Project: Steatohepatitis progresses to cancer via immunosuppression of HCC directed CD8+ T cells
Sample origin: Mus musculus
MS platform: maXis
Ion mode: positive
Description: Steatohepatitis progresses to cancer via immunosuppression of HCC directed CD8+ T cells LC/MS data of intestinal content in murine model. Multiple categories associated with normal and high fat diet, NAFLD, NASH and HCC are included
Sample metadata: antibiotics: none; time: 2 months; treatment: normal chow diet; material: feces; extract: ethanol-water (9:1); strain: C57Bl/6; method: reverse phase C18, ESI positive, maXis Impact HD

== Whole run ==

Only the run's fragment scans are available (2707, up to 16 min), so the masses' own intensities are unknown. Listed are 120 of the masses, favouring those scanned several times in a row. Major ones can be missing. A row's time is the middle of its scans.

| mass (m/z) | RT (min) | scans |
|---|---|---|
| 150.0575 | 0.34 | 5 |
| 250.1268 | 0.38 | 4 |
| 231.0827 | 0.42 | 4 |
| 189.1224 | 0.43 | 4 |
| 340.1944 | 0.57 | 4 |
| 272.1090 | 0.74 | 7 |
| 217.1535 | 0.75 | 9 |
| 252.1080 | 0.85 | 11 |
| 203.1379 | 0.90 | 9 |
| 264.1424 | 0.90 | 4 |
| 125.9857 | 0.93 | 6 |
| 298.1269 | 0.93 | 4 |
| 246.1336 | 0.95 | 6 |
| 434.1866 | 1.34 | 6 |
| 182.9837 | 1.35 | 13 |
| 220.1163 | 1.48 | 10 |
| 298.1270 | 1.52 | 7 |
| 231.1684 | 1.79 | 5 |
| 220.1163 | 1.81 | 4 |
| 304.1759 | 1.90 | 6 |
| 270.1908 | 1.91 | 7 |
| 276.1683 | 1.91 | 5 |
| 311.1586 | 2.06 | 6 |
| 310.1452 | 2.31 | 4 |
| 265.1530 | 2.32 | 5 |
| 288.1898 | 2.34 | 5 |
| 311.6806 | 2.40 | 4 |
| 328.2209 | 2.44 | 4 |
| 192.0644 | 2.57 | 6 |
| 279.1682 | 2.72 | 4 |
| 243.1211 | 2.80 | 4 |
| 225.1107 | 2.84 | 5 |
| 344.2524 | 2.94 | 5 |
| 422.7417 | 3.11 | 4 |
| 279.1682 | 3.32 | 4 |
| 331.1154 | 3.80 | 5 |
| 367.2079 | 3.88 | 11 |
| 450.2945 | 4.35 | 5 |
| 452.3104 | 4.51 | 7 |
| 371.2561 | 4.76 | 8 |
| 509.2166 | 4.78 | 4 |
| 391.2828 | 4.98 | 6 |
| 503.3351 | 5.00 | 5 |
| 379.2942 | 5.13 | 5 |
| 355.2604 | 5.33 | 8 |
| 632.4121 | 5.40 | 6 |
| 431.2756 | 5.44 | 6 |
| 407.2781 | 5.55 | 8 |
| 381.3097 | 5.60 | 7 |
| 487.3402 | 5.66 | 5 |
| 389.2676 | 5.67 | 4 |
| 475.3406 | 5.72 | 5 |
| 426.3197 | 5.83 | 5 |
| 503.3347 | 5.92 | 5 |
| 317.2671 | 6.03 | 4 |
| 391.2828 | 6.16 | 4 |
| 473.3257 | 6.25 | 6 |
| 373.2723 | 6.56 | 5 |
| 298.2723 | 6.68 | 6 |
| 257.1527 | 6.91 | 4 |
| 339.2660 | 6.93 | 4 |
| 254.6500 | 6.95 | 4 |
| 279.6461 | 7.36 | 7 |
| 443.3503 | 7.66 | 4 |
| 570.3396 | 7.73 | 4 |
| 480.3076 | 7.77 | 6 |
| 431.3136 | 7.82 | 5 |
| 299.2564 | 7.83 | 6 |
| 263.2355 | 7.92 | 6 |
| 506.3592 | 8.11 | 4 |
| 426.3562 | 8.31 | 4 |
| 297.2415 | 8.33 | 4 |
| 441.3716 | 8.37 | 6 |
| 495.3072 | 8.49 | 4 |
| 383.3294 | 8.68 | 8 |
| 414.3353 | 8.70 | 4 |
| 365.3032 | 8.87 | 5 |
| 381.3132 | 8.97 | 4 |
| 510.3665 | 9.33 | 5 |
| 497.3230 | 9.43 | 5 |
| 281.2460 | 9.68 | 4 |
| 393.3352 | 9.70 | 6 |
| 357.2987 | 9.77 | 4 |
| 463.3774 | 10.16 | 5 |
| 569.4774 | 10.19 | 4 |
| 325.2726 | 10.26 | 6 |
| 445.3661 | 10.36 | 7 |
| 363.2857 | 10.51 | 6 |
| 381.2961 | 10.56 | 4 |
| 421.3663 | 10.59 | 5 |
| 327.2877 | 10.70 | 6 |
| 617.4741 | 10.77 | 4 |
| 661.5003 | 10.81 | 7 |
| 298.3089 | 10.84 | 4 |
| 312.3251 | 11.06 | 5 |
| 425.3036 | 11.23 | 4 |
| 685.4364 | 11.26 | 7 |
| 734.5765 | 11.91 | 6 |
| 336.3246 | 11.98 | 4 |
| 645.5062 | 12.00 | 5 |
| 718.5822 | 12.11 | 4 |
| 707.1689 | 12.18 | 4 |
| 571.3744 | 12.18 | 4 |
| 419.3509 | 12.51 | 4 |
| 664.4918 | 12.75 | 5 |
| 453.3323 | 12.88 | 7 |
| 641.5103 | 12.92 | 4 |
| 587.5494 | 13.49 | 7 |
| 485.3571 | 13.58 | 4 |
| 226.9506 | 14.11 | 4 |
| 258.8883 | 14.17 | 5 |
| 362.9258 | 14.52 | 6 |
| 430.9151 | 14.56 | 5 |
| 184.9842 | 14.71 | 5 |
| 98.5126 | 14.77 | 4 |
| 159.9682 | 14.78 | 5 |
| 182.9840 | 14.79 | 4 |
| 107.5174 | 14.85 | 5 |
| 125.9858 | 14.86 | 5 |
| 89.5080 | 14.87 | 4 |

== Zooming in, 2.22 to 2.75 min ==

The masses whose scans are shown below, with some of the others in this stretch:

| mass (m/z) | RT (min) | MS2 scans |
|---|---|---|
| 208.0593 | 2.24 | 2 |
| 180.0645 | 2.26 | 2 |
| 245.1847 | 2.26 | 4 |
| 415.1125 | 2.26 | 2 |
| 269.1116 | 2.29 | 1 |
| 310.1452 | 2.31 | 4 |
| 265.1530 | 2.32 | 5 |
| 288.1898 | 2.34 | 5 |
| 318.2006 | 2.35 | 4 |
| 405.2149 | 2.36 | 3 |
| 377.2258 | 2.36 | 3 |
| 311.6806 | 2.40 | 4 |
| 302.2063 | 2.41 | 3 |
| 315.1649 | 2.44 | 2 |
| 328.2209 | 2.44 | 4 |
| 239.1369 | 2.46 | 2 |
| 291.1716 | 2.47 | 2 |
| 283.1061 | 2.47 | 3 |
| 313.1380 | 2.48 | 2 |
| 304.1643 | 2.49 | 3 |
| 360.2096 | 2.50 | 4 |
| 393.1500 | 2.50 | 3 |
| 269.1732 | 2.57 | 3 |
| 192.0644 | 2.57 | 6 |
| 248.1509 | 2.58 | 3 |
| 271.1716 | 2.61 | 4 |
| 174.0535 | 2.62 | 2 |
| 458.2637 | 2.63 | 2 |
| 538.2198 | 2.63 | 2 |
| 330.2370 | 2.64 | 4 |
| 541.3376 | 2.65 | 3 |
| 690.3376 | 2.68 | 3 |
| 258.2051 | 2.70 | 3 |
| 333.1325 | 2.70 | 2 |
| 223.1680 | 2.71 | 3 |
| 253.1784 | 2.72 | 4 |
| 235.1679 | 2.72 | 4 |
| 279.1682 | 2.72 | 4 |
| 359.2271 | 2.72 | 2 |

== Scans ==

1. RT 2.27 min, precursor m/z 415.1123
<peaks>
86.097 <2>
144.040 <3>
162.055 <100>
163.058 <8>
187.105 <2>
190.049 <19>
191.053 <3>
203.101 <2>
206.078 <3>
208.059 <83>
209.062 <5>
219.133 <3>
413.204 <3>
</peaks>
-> The ion is C20H19N2O8+. Estimated probability 0.98.
Peaks:
208.059 C10H10NO4+
190.049 C10H8NO3+
162.055 C9H8NO2+

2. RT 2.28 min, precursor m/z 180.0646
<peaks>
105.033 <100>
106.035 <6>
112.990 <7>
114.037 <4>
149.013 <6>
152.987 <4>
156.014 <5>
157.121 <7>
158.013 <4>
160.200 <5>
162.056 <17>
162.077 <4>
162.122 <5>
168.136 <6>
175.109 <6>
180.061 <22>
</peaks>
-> Tentative composition C9H10NO3+. Another ion of the same compound would help confirm this. Estimated probability 0.70.
Peaks:
105.033 C7H5O+ loss of C2H5NO2

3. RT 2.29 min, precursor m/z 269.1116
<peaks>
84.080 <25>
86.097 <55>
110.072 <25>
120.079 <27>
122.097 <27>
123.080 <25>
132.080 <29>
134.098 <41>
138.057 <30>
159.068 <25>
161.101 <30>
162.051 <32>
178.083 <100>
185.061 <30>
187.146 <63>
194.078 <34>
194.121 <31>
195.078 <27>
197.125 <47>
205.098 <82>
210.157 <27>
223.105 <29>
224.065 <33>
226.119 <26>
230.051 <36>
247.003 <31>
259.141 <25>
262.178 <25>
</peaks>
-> Losses from the precursor: CH2O2 to 223.105. Low-mass fragments fit 86.097 C5H12N+, 84.080 C5H10N+.

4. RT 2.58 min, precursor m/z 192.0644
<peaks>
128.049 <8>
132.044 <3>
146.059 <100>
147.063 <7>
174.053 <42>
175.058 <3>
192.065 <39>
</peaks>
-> [M+H]+ of C10H9NO3, probably (2-oxo-2,3-dihydro-1H-indol-3-yl)acetic acid, O=C(O)CC1C(O)=Nc2ccccc21. Estimated probability 0.78. Class: Indoles and derivatives.
Peaks:
192.065 C10H10NO3+ precursor
174.053 C10H8NO2+ loss of H2O
146.059 C9H8NO+ loss of CH2O2
128.049 C9H6N+ loss of CH2O2 + H2O
Ranked candidates for C10H9NO3 [M+H]+:
(2-oxo-2,3-dihydro-1H-indol-3-yl)acetic acid, O=C(O)CC1C(O)=Nc2ccccc21 78%
4-hydroxy-1,2-dihydroquinoline-2-carboxylic acid, O=C(O)C1C=C(O)c2ccccc2N1 3%
other 19%

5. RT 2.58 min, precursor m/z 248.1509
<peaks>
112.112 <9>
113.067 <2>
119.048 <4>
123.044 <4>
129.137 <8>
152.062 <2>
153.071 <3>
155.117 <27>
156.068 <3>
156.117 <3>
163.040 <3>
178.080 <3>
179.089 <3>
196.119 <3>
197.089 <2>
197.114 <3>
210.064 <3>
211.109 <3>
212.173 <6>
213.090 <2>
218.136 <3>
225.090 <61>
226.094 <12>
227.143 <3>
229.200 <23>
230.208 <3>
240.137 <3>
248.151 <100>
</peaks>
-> Low-mass fragments fit 129.137 C7H17N2+, 112.112 C7H14N+.

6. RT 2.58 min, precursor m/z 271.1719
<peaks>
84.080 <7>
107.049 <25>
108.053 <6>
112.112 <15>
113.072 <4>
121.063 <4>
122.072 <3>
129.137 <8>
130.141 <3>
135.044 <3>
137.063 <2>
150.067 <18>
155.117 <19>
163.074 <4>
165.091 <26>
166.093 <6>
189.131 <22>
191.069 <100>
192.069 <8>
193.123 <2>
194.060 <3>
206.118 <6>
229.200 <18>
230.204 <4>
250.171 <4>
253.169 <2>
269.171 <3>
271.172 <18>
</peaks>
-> Low-mass fragments fit 129.137 C7H17N2+, 112.112 C7H14N+, 84.080 C5H10N+.

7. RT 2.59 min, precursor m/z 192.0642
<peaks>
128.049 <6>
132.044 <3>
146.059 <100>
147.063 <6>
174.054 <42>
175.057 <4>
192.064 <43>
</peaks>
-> [M+H]+ of C10H9NO3, probably (2-oxo-2,3-dihydro-1H-indol-3-yl)acetic acid, O=C(O)CC1C(O)=Nc2ccccc21. Estimated probability 0.78. Class: Indoles and derivatives.
Peaks:
192.064 C10H10NO3+ precursor
174.054 C10H8NO2+ loss of H2O
146.059 C9H8NO+ loss of CH2O2
128.049 C9H6N+ loss of CH2O2 + H2O
Ranked candidates for C10H9NO3 [M+H]+:
(2-oxo-2,3-dihydro-1H-indol-3-yl)acetic acid, O=C(O)CC1C(O)=Nc2ccccc21 78%
4-hydroxy-1,2-dihydroquinoline-2-carboxylic acid, O=C(O)C1C=C(O)c2ccccc2N1 3%
other 19%

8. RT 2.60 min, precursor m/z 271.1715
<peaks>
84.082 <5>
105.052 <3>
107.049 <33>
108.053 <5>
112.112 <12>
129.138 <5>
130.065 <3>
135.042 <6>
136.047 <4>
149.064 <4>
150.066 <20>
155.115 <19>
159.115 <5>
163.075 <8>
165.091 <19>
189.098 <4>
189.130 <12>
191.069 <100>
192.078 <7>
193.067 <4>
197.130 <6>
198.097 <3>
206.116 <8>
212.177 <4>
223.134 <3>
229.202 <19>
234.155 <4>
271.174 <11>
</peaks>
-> Low-mass fragments fit 129.138 C7H17N2+.

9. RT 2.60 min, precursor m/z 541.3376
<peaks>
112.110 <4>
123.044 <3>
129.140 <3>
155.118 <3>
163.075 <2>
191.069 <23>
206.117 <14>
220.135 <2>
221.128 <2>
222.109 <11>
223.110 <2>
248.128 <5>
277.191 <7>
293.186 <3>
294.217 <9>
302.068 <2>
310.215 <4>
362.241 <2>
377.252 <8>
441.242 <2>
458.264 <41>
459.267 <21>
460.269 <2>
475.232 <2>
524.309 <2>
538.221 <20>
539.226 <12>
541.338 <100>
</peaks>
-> C30H45N4O5+; most likely C30H44N4O5 as [M+H]+. No structure assigned. Estimated probability 0.71.
Peaks:
541.338 C30H45N4O5+ precursor
524.309 C30H42N3O5+ loss of NH3
377.252 C20H33N4O3+
362.241 C20H32N3O3+
310.215 C21H28NO+
294.217 C16H28N3O2+
277.191 C16H25N2O2+
248.128 C14H18NO3+
222.109 C7H16N3O5+
221.128 C12H17N2O2+
206.117 C12H16NO2+
191.069 C11H11O3+
163.075 C10H11O2+
155.118 C8H15N2O+
129.140 C7H17N2+
123.044 C7H7O2+

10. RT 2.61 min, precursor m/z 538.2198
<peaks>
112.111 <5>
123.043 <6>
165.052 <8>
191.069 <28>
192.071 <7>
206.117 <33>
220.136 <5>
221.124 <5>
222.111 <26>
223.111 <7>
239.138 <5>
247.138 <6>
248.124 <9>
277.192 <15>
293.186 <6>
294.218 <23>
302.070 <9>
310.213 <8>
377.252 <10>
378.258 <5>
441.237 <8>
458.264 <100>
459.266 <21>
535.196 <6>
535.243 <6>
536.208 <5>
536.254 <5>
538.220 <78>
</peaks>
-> C25H36N3O8S+; most likely C25H35N3O8S as [M+H]+. No structure assigned. Estimated probability 0.82.
Peaks:
538.220 C25H36N3O8S+ precursor
458.264 C25H36N3O5+ loss of SO3
441.237 C25H33N2O5+ loss of H3NO3S
248.124 C9H18N3O5+
239.138 C12H19N2O3+
222.111 C12H16NO3+
220.136 C10H22NO2S+
206.117 C12H16NO2+
191.069 C11H11O3+
112.111 C7H14N+

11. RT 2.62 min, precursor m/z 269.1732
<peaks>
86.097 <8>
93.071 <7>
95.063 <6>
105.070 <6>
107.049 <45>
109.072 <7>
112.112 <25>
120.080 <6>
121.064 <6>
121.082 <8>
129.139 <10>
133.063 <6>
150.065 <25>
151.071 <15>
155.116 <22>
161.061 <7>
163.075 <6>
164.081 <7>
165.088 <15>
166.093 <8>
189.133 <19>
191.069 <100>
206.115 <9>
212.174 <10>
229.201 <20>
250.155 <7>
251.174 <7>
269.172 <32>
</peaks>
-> Tentative composition C15H25O4+. This scan alone may not settle the call. Much of the strong signal is not assigned to this ion.

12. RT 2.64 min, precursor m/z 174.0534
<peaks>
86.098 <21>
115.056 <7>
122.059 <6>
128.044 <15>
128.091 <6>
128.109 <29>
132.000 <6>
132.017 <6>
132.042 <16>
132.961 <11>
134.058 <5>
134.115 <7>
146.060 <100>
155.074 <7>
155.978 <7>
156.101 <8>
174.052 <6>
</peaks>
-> Appears at about the same time as scan 4, and together they fit one molecule, C10H9NO3, as [M+H]+ there and [M+H-H2O]+ here. That would make the ion C10H8NO2+.
Peaks:
146.060 C9H8NO+ loss of CO
Ranked candidates:
(2-oxo-2,3-dihydro-1H-indol-3-yl)acetic acid, O=C(O)CC1C(O)=Nc2ccccc21 as [M+H-H2O]+ 7%
N-Phenylmaleimide, O=C1C=CC(=O)N1c1ccccc1 as [M+H]+ 3%
other 90%

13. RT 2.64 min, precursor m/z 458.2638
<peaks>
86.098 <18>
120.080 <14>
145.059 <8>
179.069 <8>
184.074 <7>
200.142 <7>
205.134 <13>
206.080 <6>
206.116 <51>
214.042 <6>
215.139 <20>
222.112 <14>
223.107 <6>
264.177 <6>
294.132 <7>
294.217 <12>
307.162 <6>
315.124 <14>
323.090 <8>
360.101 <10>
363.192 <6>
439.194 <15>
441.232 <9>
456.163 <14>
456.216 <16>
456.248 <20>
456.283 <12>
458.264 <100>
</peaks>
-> C25H36N3O5+; most likely C25H35N3O5 as [M+H]+. No structure assigned. Estimated probability 0.87. Class: Phenols. This scan alone may not settle the call.
Peaks:
458.264 C25H36N3O5+ precursor
315.124 C18H19O5+
307.162 C16H23N2O4+
294.217 C16H28N3O2+
294.132 C15H20NO5+
264.177 C12H26NO5+
223.107 C11H15N2O3+
222.112 C12H16NO3+
215.139 C10H19N2O3+
206.116 C12H16NO2+
206.080 C11H12NO3+
205.134 C12H17N2O+
200.142 C14H18N+
179.069 C10H11O3+
145.059 C5H9N2O3+
120.080 C8H10N+

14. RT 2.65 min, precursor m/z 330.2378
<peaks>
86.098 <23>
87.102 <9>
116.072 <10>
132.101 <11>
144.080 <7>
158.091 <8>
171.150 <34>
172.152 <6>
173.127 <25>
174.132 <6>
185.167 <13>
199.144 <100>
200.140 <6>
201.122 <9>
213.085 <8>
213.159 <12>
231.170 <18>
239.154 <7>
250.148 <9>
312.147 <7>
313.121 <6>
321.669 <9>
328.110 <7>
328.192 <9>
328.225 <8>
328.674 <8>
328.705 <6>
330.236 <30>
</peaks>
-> C16H32N3O4+; most likely C16H31N3O4 as [M+H]+. No structure assigned. Estimated probability 0.79.
Peaks:
330.236 C16H32N3O4+ precursor
231.170 C11H23N2O3+ loss of C5H9NO
213.159 C11H21N2O2+
201.122 C9H17N2O3+
199.144 C10H19N2O2+
173.127 C8H17N2O2+
171.150 C9H19N2O+
158.091 C6H12N3O2+
144.080 C10H10N+
132.101 C6H14NO2+
116.072 C5H10NO2+
Ranked candidates for C16H31N3O4 [M+H]+:
Val-Val-Ile, CCC(C)C(NC(=O)C(NC(=O)C(N)C(C)C)C(C)C)C(=O)O 8%
CCC(C)C(NC(=O)C(NC(=O)C(C)(C)N)C(C)CC)C(=O)O (in silico) 3%
other 89%

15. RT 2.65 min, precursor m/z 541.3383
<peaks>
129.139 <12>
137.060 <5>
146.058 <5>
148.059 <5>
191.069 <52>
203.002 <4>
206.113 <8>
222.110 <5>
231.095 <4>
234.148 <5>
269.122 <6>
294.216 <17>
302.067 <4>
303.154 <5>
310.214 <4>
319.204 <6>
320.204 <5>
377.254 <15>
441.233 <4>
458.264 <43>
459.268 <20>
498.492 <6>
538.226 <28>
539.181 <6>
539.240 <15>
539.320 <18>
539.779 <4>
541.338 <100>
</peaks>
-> Tentative composition C30H45N4O5+. This scan alone may not settle the call. Estimated probability 0.72.
Peaks:
541.338 C30H45N4O5+ precursor
377.254 C20H33N4O3+
319.204 C23H27O+
294.216 C16H28N3O2+
269.122 C11H17N4O4+
234.148 C14H20NO2+
231.095 C9H15N2O5+
206.113 C7H16N3O4+
191.069 C11H11O3+
148.059 C5H10NO4+
137.060 C8H9O2+
129.139 C7H17N2+

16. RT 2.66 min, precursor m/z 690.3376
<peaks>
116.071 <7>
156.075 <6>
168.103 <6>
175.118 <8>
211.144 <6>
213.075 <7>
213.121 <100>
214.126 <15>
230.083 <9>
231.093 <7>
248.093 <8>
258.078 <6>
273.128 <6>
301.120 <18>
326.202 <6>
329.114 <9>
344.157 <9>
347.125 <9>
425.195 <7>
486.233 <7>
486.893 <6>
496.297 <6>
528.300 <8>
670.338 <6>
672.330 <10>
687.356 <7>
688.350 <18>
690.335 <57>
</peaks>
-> Low-mass fragments fit 116.071 C5H10NO2+.

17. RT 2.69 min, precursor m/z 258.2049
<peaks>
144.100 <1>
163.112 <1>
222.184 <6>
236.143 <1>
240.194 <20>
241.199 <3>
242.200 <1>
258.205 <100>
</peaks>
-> C14H28NO3+; most likely C14H27NO3 as [M+H]+. No structure assigned. Estimated probability 0.93.
Peaks:
258.205 C14H28NO3+ precursor
240.194 C14H26NO2+ loss of H2O
222.184 C14H24NO+ loss of 2 H2O
Ranked candidates for C14H27NO3 [M+H]+:
CC1NC(CCCCCCCC(=O)O)CCC1O 21%
other 79%

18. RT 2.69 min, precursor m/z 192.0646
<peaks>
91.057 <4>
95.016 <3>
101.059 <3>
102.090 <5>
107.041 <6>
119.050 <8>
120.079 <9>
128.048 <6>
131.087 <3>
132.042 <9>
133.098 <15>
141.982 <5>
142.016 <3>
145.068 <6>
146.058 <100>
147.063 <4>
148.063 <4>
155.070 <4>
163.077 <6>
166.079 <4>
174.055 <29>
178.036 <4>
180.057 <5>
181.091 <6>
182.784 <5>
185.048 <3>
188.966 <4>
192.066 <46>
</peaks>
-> C10H10NO3+; most likely C10H9NO3 as [M+H]+. No structure assigned. This scan alone may not settle the call. Estimated probability 0.91.
Peaks:
192.066 C10H10NO3+ precursor
174.055 C10H8NO2+ loss of H2O
146.058 C9H8NO+ loss of CH2O2
132.042 C8H6NO+ loss of C2H4O2
128.048 C9H6N+ loss of CH2O2 + H2O
120.079 C8H10N+ loss of C2O3
Ranked candidates for C10H9NO3 [M+H]+:
(2-oxo-2,3-dihydro-1H-indol-3-yl)acetic acid, O=C(O)CC1C(O)=Nc2ccccc21 35%
other 65%

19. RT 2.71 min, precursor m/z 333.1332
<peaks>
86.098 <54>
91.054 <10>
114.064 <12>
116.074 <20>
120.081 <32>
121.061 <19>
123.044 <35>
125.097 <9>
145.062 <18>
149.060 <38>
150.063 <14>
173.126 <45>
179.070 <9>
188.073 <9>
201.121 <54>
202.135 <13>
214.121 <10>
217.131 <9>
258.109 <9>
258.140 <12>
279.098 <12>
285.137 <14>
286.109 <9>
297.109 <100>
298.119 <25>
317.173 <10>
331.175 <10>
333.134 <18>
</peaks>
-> Likely calcium adduct ion: CaC12H25N2O6+. Estimated probability 0.50.

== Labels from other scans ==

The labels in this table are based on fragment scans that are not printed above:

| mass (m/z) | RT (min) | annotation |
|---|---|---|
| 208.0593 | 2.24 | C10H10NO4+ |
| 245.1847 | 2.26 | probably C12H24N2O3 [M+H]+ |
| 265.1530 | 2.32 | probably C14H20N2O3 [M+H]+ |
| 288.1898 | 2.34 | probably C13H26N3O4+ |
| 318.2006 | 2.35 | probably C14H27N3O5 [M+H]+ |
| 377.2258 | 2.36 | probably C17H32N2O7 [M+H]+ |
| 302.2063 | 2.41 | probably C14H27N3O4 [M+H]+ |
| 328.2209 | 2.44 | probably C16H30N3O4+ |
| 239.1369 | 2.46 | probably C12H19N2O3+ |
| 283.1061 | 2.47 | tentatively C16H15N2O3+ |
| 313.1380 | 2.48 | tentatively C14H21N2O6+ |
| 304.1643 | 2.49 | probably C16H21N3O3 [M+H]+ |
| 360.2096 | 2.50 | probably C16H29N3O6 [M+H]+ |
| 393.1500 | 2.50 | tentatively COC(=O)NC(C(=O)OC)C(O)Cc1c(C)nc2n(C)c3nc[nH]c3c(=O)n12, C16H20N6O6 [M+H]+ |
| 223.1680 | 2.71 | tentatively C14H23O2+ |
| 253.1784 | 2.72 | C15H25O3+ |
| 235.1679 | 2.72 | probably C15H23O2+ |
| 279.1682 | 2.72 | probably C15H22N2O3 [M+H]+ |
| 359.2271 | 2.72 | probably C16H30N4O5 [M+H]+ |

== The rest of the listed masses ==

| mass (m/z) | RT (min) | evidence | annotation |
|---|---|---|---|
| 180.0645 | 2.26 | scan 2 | tentatively C9H10NO3+ |
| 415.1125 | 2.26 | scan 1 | C20H19N2O8+ |
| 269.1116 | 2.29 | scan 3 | unlabelled |
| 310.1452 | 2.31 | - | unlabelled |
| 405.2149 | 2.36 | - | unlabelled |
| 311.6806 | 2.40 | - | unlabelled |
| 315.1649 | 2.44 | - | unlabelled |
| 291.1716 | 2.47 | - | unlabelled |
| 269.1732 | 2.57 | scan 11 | tentatively C15H25O4+ (the spectrum may be mixed) |
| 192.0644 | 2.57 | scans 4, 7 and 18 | likely (2-oxo-2,3-dihydro-1H-indol-3-yl)acetic acid, C10H9NO3 [M+H]+ |
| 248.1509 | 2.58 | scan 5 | unlabelled |
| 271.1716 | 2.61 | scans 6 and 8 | unlabelled |
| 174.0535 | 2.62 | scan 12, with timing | probably [M+H-H2O]+ of the molecule that gives 192.0644 (likely (2-oxo-2,3-dihydro-1H-indol-3-yl)acetic acid) |
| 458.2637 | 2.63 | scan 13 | probably C25H35N3O5 [M+H]+ |
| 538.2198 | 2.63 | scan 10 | probably C25H35N3O8S [M+H]+ |
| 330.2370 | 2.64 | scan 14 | probably C16H31N3O4 [M+H]+ |
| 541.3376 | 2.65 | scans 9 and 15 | probably C30H44N4O5 [M+H]+ |
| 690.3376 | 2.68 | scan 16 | unlabelled |
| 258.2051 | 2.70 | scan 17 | probably C14H27NO3 [M+H]+ |
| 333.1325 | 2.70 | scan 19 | probably a calcium adduct ion |

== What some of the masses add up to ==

- At 2.57 min, 2 masses probably come from one molecule, likely (2-oxo-2,3-dihydro-1H-indol-3-yl)acetic acid (C10H9NO3): 192.0644 [M+H]+ and 174.0535 [M+H-H2O]+.